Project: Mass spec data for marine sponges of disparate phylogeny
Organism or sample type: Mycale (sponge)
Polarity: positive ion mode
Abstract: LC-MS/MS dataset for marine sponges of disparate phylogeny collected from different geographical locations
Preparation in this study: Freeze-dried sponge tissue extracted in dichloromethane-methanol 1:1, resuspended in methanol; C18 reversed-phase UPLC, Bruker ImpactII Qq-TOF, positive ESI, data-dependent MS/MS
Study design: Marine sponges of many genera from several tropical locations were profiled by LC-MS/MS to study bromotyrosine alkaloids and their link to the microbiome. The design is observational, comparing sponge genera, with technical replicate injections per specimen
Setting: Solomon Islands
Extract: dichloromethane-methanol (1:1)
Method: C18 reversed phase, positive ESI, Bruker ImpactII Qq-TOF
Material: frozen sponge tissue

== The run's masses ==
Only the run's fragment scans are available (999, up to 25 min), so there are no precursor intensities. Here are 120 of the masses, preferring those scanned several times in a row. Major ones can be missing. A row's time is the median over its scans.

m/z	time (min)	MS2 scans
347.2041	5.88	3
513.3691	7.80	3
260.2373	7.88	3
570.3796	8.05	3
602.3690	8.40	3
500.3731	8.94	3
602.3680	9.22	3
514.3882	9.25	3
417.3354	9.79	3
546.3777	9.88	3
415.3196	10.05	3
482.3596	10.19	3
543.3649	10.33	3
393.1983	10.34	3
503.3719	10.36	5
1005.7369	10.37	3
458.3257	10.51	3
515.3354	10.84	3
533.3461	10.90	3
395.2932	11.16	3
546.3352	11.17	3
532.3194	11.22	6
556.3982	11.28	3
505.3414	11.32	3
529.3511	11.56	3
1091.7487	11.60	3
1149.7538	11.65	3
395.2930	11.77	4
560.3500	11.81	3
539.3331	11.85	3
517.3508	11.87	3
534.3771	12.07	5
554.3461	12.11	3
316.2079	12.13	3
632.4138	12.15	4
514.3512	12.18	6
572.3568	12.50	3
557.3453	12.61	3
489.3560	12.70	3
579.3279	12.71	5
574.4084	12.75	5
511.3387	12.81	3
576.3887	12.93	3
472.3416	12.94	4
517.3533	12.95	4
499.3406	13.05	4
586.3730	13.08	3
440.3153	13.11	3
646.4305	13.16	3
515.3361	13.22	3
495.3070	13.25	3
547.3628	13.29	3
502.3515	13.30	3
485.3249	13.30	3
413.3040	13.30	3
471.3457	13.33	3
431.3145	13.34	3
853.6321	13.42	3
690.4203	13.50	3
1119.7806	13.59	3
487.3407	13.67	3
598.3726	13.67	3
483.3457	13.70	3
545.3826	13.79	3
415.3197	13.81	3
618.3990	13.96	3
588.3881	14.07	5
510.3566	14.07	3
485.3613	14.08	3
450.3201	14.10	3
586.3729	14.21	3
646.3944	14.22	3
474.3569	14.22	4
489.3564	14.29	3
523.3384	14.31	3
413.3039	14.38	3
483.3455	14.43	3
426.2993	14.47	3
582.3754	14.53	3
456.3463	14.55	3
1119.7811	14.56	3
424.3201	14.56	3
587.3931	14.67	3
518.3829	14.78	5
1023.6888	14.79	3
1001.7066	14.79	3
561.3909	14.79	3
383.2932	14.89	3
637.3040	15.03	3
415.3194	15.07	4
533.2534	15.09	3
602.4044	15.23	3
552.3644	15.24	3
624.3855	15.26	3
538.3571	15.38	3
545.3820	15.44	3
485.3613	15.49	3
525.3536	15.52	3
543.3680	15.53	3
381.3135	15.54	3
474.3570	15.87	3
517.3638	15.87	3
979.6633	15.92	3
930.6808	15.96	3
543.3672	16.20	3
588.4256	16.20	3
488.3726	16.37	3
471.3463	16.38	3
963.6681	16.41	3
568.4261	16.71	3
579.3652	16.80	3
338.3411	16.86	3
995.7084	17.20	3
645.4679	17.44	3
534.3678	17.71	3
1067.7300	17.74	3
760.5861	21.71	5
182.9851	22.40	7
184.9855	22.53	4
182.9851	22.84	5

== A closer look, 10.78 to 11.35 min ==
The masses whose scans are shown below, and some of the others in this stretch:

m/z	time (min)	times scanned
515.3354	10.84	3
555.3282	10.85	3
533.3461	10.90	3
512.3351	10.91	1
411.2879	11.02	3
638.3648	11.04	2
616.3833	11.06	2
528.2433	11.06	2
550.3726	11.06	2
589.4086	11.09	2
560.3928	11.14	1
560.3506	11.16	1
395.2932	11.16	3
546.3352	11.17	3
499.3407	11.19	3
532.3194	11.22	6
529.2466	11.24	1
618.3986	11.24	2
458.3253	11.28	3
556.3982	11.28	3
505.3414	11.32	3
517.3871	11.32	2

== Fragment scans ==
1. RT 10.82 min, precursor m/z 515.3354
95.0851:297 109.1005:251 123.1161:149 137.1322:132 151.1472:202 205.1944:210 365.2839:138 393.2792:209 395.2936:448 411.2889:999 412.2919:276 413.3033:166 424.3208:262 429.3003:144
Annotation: Likely formula C31H46O6 ([M+H]+, ion C31H47O6+).
Peaks:
95.0851 C7H11+
109.1005 C8H13+
365.2839 C26H37O+
393.2792 C27H37O2+
395.2936 C27H39O2+
411.2889 C27H39O3+
413.3033 C27H41O3+
429.3003 C27H41O4+ loss of C4H6O2

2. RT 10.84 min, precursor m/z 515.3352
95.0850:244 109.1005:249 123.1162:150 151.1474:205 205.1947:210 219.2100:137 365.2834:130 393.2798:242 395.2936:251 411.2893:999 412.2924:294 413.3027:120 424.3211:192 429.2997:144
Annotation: Likely formula C31H46O6 ([M+H]+, ion C31H47O6+).
Peaks:
95.0850 C7H11+
109.1005 C8H13+
219.2100 C16H27+
365.2834 C26H37O+
393.2798 C27H37O2+
395.2936 C27H39O2+
411.2893 C27H39O3+
413.3027 C27H41O3+
429.2997 C27H41O4+ loss of C4H6O2

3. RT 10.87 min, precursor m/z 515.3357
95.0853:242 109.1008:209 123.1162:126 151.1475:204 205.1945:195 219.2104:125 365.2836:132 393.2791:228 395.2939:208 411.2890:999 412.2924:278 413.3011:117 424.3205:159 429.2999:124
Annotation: Likely formula C31H46O6 ([M+H]+, ion C31H47O6+).
Peaks:
95.0853 C7H11+
109.1008 C8H13+
219.2104 C16H27+
365.2836 C26H37O+
393.2791 C27H37O2+
395.2939 C27H39O2+
411.2890 C27H39O3+
413.3011 C27H41O3+
429.2999 C27H41O4+ loss of C4H6O2

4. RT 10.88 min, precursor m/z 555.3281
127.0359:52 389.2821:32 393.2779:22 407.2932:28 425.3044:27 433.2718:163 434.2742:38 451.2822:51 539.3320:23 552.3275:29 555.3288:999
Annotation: Likely formula C31H48O7 ([M+Na]+, ion C31H48NaO7+).
Peaks:
127.0359 C4H8NaO3+
555.3288 precursor

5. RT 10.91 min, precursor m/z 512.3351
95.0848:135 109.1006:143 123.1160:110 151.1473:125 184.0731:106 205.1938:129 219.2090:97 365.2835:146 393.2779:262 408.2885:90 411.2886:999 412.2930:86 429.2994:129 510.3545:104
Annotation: Best ion formula, uncertain: C31H46NO5+.
Peaks:
95.0848 C7H11+
109.1006 C8H13+
219.2090 C16H27+
365.2835 C26H37O+
393.2779 C27H37O2+
408.2885 C27H38NO2+
411.2886 C27H39O3+
429.2994 C27H41O4+ loss of C4H5NO

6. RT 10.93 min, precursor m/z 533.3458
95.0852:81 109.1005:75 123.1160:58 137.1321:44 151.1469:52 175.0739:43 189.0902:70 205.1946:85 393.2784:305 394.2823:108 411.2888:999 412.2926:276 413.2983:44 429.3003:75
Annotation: Appears at about the same time as scan 4, and the two masses fit one molecule, C31H48O7, as [M+Na]+ there and [M+H]+ here. That would make the ion C31H49O7+.
Peaks:
95.0852 C7H11+
109.1005 C8H13+
175.0739 C11H11O2+
189.0902 C12H13O2+
411.2888 C27H39O3+
429.3003 C27H41O4+

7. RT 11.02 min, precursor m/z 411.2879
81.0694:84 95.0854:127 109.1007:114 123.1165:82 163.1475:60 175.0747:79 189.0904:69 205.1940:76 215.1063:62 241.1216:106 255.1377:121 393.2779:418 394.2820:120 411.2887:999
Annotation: Ion formula C27H39O3+; adduct and structure open.
Peaks:
81.0694 C6H9+
95.0854 C7H11+
109.1007 C8H13+
163.1475 C12H19+
175.0747 C11H11O2+
189.0904 C12H13O2+
215.1063 C14H15O2+
241.1216 C16H17O2+
255.1377 C17H19O2+
393.2779 C27H37O2+ loss of H2O
411.2887 precursor

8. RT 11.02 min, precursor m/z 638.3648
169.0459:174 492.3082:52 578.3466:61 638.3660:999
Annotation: Best ion formula, uncertain: C35H53NNaO8+.
Peaks:
169.0459 C6H10NaO4+
492.3082 C29H43NNaO4+
638.3660 precursor

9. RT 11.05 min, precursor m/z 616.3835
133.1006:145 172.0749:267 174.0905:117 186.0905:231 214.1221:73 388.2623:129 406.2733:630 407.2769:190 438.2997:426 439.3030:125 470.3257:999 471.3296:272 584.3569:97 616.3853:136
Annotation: Likely formula C35H53NO8 ([M+H]+, ion C35H54NO8+).
Peaks:
133.1006 C10H13+
172.0749 C11H10NO+
174.0905 C11H12NO+
186.0905 C12H12NO+
214.1221 C14H16NO+
406.2733 C27H36NO2+
438.2997 C28H40NO3+
470.3257 C29H44NO4+
584.3569 C34H50NO7+ loss of CH4O
616.3853 precursor

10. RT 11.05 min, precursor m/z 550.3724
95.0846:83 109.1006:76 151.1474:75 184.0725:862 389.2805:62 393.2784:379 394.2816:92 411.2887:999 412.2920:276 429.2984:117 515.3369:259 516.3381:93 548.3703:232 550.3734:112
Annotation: Precursor loses H2O + NH3 to 515.3369. Fragments with one fitting formula: 109.1006 C8H13+. Candidate ion formulas, none certain: C29H53NNaO7+ 0.10.

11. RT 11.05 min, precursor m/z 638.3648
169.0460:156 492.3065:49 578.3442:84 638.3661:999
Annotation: Elutes with scan 9, and the two masses fit one molecule, C35H53NO8, as [M+H]+ there and [M+Na]+ here. The ion is then C35H53NNaO8+.
Peaks:
169.0460 C6H10NaO4+
492.3065 C29H43NNaO4+
578.3442 C33H49NNaO6+ loss of C2H4O2
638.3661 precursor

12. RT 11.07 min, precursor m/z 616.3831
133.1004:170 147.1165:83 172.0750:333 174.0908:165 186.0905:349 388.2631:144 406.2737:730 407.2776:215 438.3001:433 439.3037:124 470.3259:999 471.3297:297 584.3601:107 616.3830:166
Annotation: Likely formula C35H53NO8 ([M+H]+, ion C35H54NO8+).
Peaks:
133.1004 C10H13+
147.1165 C11H15+
172.0750 C11H10NO+
174.0908 C11H12NO+
186.0905 C12H12NO+
406.2737 C27H36NO2+
438.3001 C28H40NO3+
470.3259 C29H44NO4+
584.3601 C34H50NO7+ loss of CH4O
616.3830 precursor

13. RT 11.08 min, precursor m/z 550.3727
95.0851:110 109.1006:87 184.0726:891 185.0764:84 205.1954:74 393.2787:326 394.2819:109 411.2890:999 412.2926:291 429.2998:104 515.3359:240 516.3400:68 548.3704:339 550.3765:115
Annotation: Precursor loses H2O + NH3 to 515.3359. Fragments with one fitting formula: 109.1006 C8H13+, 95.0851 C7H11+.

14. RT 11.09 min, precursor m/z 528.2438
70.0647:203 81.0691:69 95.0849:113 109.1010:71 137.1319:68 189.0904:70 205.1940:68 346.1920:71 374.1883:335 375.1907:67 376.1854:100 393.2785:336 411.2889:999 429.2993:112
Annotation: Fragments with one fitting formula: 109.1010 C8H13+, 95.0849 C7H11+, 70.0647 C4H8N+.

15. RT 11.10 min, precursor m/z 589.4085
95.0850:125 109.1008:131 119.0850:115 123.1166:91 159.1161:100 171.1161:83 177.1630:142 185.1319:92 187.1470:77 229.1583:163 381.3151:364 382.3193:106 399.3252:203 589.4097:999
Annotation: Ion formula C35H57O7+; adduct and structure open.
Peaks:
95.0850 C7H11+
109.1008 C8H13+
119.0850 C9H11+
159.1161 C12H15+
171.1161 C13H15+
177.1630 C13H21+
185.1319 C14H17+
187.1470 C14H19+
229.1583 C16H21O+
381.3151 C27H41O+
399.3252 C27H43O2+
589.4097 precursor

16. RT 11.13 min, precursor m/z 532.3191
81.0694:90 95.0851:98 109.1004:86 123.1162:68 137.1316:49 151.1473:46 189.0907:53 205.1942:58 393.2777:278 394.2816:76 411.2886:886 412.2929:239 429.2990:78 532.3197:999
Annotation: Fragments with one fitting formula: 95.0851 C7H11+, 81.0694 C6H9+. Candidate ion formulas, none certain: C30H47NO5P+ 0.10.

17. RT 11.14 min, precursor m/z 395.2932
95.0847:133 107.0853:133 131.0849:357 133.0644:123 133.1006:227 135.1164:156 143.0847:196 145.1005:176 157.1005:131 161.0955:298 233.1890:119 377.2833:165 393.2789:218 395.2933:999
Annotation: Formula only (level 4): ion C27H39O2+; adduct uncertain.
Peaks:
95.0847 C7H11+
107.0853 C8H11+
131.0849 C10H11+
133.0644 C9H9O+
133.1006 C10H13+
143.0847 C11H11+
145.1005 C11H13+
157.1005 C12H13+
161.0955 C11H13O+
233.1890 C16H25O+
377.2833 C27H37O+ loss of H2O
395.2933 precursor

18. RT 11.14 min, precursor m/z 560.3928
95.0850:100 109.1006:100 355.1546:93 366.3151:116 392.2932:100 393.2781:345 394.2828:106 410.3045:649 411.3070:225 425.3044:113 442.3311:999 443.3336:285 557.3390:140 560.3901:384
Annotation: Fragments with one fitting formula: 109.1006 C8H13+, 95.0850 C7H11+. Candidate ion formulas, none certain: C33H54NO6+ 0.40.

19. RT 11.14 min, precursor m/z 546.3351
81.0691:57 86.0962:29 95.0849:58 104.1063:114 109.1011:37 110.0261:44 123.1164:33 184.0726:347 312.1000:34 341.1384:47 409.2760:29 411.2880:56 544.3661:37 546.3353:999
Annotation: Fragments with one fitting formula: 109.1011 C8H13+, 104.1063 C5H14NO+, 95.0849 C7H11+, 86.0962 C5H12N+.

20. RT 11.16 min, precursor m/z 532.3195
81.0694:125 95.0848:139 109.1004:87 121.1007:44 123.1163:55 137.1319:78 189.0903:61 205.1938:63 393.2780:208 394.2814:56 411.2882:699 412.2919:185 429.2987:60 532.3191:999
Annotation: Fragments with one fitting formula: 81.0694 C6H9+.

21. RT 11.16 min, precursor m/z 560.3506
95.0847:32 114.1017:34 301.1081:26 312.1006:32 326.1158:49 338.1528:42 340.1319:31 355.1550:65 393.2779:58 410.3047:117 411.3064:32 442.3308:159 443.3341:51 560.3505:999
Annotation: Candidate ion formulas, none certain: C31H50N3O4S+ 0.21.

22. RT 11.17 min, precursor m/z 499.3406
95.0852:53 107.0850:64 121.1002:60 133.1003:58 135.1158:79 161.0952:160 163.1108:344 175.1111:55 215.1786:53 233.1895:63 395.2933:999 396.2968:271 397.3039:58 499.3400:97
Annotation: Likely formula C31H46O5 ([M+H]+, ion C31H47O5+).
Peaks:
95.0852 C7H11+
107.0850 C8H11+
133.1003 C10H13+
161.0952 C11H13O+
163.1108 C11H15O+
175.1111 C12H15O+
215.1786 C16H23+
233.1895 C16H25O+
395.2933 C27H39O2+
499.3400 precursor
Candidates for C31H46O5 [M+H]+, with the chance of each:
CC(O)CC(=O)OC1CC2C3(C)CCCC4(CC4C)C3CCC2(C)C2CCC3=C(C(=O)OC3C)C12C 0.10
something else 0.90

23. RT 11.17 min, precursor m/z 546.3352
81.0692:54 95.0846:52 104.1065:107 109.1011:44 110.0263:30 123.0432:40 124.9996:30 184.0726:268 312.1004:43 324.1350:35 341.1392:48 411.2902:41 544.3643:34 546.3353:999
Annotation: Fragments with one fitting formula: 109.1011 C8H13+, 104.1065 C5H14NO+, 81.0692 C6H9+.

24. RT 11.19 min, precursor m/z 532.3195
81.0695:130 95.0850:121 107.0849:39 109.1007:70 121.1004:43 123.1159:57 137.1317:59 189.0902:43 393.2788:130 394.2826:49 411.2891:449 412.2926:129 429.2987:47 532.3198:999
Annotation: Fragments with one fitting formula: 109.1007 C8H13+, 107.0849 C8H11+, 95.0850 C7H11+, 81.0695 C6H9+.

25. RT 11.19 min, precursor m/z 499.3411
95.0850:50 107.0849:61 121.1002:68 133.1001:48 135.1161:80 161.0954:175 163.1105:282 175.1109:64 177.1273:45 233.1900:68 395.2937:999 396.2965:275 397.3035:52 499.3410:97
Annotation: Likely formula C31H46O5 ([M+H]+, ion C31H47O5+).
Peaks:
95.0850 C7H11+
107.0849 C8H11+
133.1001 C10H13+
161.0954 C11H13O+
163.1105 C11H15O+
175.1109 C12H15O+
177.1273 C12H17O+
233.1900 C16H25O+
395.2937 C27H39O2+
499.3410 precursor
Candidates for C31H46O5 [M+H]+, with the chance of each:
CC(O)CC(=O)OC1CC2C3(C)CCCC4(CC4C)C3CCC2(C)C2CCC3=C(C(=O)OC3C)C12C 0.10
something else 0.90

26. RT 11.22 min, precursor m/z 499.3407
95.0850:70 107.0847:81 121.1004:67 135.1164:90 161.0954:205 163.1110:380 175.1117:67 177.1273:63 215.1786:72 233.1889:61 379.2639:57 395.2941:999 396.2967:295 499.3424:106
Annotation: Likely formula C31H46O5 ([M+H]+, ion C31H47O5+).
Peaks:
95.0850 C7H11+
107.0847 C8H11+
161.0954 C11H13O+
163.1110 C11H15O+
175.1117 C12H15O+
177.1273 C12H17O+
215.1786 C16H23+
233.1889 C16H25O+
379.2639 C26H35O2+
395.2941 C27H39O2+
499.3424 precursor
Candidates for C31H46O5 [M+H]+, with the chance of each:
CC(O)CC(=O)OC1CC2C3(C)CCCC4(CC4C)C3CCC2(C)C2CCC3=C(C(=O)OC3C)C12C 0.10
something else 0.90

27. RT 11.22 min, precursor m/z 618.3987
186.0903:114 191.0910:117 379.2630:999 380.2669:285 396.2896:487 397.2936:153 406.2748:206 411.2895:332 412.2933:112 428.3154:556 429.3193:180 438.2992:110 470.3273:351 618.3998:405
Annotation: Candidate ion formulas, none certain: C35H56NO8+ 0.51. If C35H56NO8+: fragments: 470.3273 C29H44NO4+, 438.2992 C28H40NO3+, 428.3154 C27H42NO3+, 411.2895 C27H39O3+, 396.2896 C26H38NO2+, 379.2630 C26H35O2+, 191.0910 C8H15O5+, 186.0903 C12H12NO+.

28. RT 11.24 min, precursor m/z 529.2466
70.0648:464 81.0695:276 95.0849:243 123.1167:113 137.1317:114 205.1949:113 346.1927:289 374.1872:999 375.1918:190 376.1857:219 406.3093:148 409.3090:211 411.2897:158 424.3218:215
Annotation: Fragments with one fitting formula: 95.0849 C7H11+, 81.0695 C6H9+, 70.0648 C4H8N+.

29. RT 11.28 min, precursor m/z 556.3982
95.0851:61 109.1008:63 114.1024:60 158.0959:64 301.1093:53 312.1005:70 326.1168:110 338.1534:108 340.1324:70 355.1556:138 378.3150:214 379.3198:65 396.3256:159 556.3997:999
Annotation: Fragments with one fitting formula: 158.0959 C11H12N+, 109.1008 C8H13+, 95.0851 C7H11+. Candidate ion formulas, none certain: C34H54NO5+ 0.09.

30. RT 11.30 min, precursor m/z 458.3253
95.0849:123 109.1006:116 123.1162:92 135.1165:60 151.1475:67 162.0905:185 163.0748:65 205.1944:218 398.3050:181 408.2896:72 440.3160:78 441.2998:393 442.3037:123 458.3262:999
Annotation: Ion formula C28H44NO4+; adduct and structure open.
Peaks:
95.0849 C7H11+
109.1006 C8H13+
162.0905 C10H12NO+
163.0748 C10H11O2+
398.3050 C26H40NO2+ loss of C2H4O2
408.2896 C27H38NO2+
440.3160 C28H42NO3+ loss of H2O
441.2998 C28H41O4+ loss of NH3
458.3262 precursor

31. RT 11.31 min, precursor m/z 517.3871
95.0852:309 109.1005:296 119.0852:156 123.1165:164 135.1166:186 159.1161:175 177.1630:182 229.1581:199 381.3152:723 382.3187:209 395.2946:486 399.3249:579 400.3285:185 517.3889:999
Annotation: Likely formula C32H52O5 ([M+H]+, ion C32H53O5+).
Peaks:
95.0852 C7H11+
109.1005 C8H13+
119.0852 C9H11+
159.1161 C12H15+
177.1630 C13H21+
229.1581 C16H21O+
381.3152 C27H41O+
399.3249 C27H43O2+
517.3889 precursor

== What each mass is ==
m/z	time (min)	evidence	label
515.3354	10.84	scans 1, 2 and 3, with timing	probably [M+H-H2O]+ of the molecule that gives 533.3461 (C31H48O7)
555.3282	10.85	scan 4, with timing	probably [M+Na]+ of the molecule that gives 533.3461 (C31H48O7)
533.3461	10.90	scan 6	probably C31H48O7 [M+H]+
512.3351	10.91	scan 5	tentatively C31H46NO5+
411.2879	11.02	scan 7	C27H39O3+
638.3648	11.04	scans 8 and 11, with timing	probably [M+Na]+ of the molecule that gives 616.3833 (C35H53NO8)
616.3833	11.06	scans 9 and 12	probably C35H53NO8 [M+H]+
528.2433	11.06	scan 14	no label
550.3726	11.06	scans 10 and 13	no label
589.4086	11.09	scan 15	C35H57O7+
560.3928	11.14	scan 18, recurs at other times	no label (perhaps background, or a peak's tail)
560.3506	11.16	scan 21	no label
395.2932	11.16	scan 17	C27H39O2+
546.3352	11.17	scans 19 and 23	no label
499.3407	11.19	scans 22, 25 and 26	probably C31H46O5 [M+H]+
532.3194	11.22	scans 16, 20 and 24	no label
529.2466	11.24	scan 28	no label
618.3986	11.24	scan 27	no label
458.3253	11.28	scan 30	C28H44NO4+
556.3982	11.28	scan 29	no label
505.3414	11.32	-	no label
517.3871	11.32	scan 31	probably C32H52O5 [M+H]+

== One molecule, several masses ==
- At 10.90 min, 3 masses probably come from one molecule, C31H48O7: 533.3461 [M+H]+, 555.3282 [M+Na]+ and 515.3354 [M+H-H2O]+.
- At 11.06 min, 2 masses probably come from one molecule, C35H53NO8: 616.3833 [M+H]+ and 638.3648 [M+Na]+.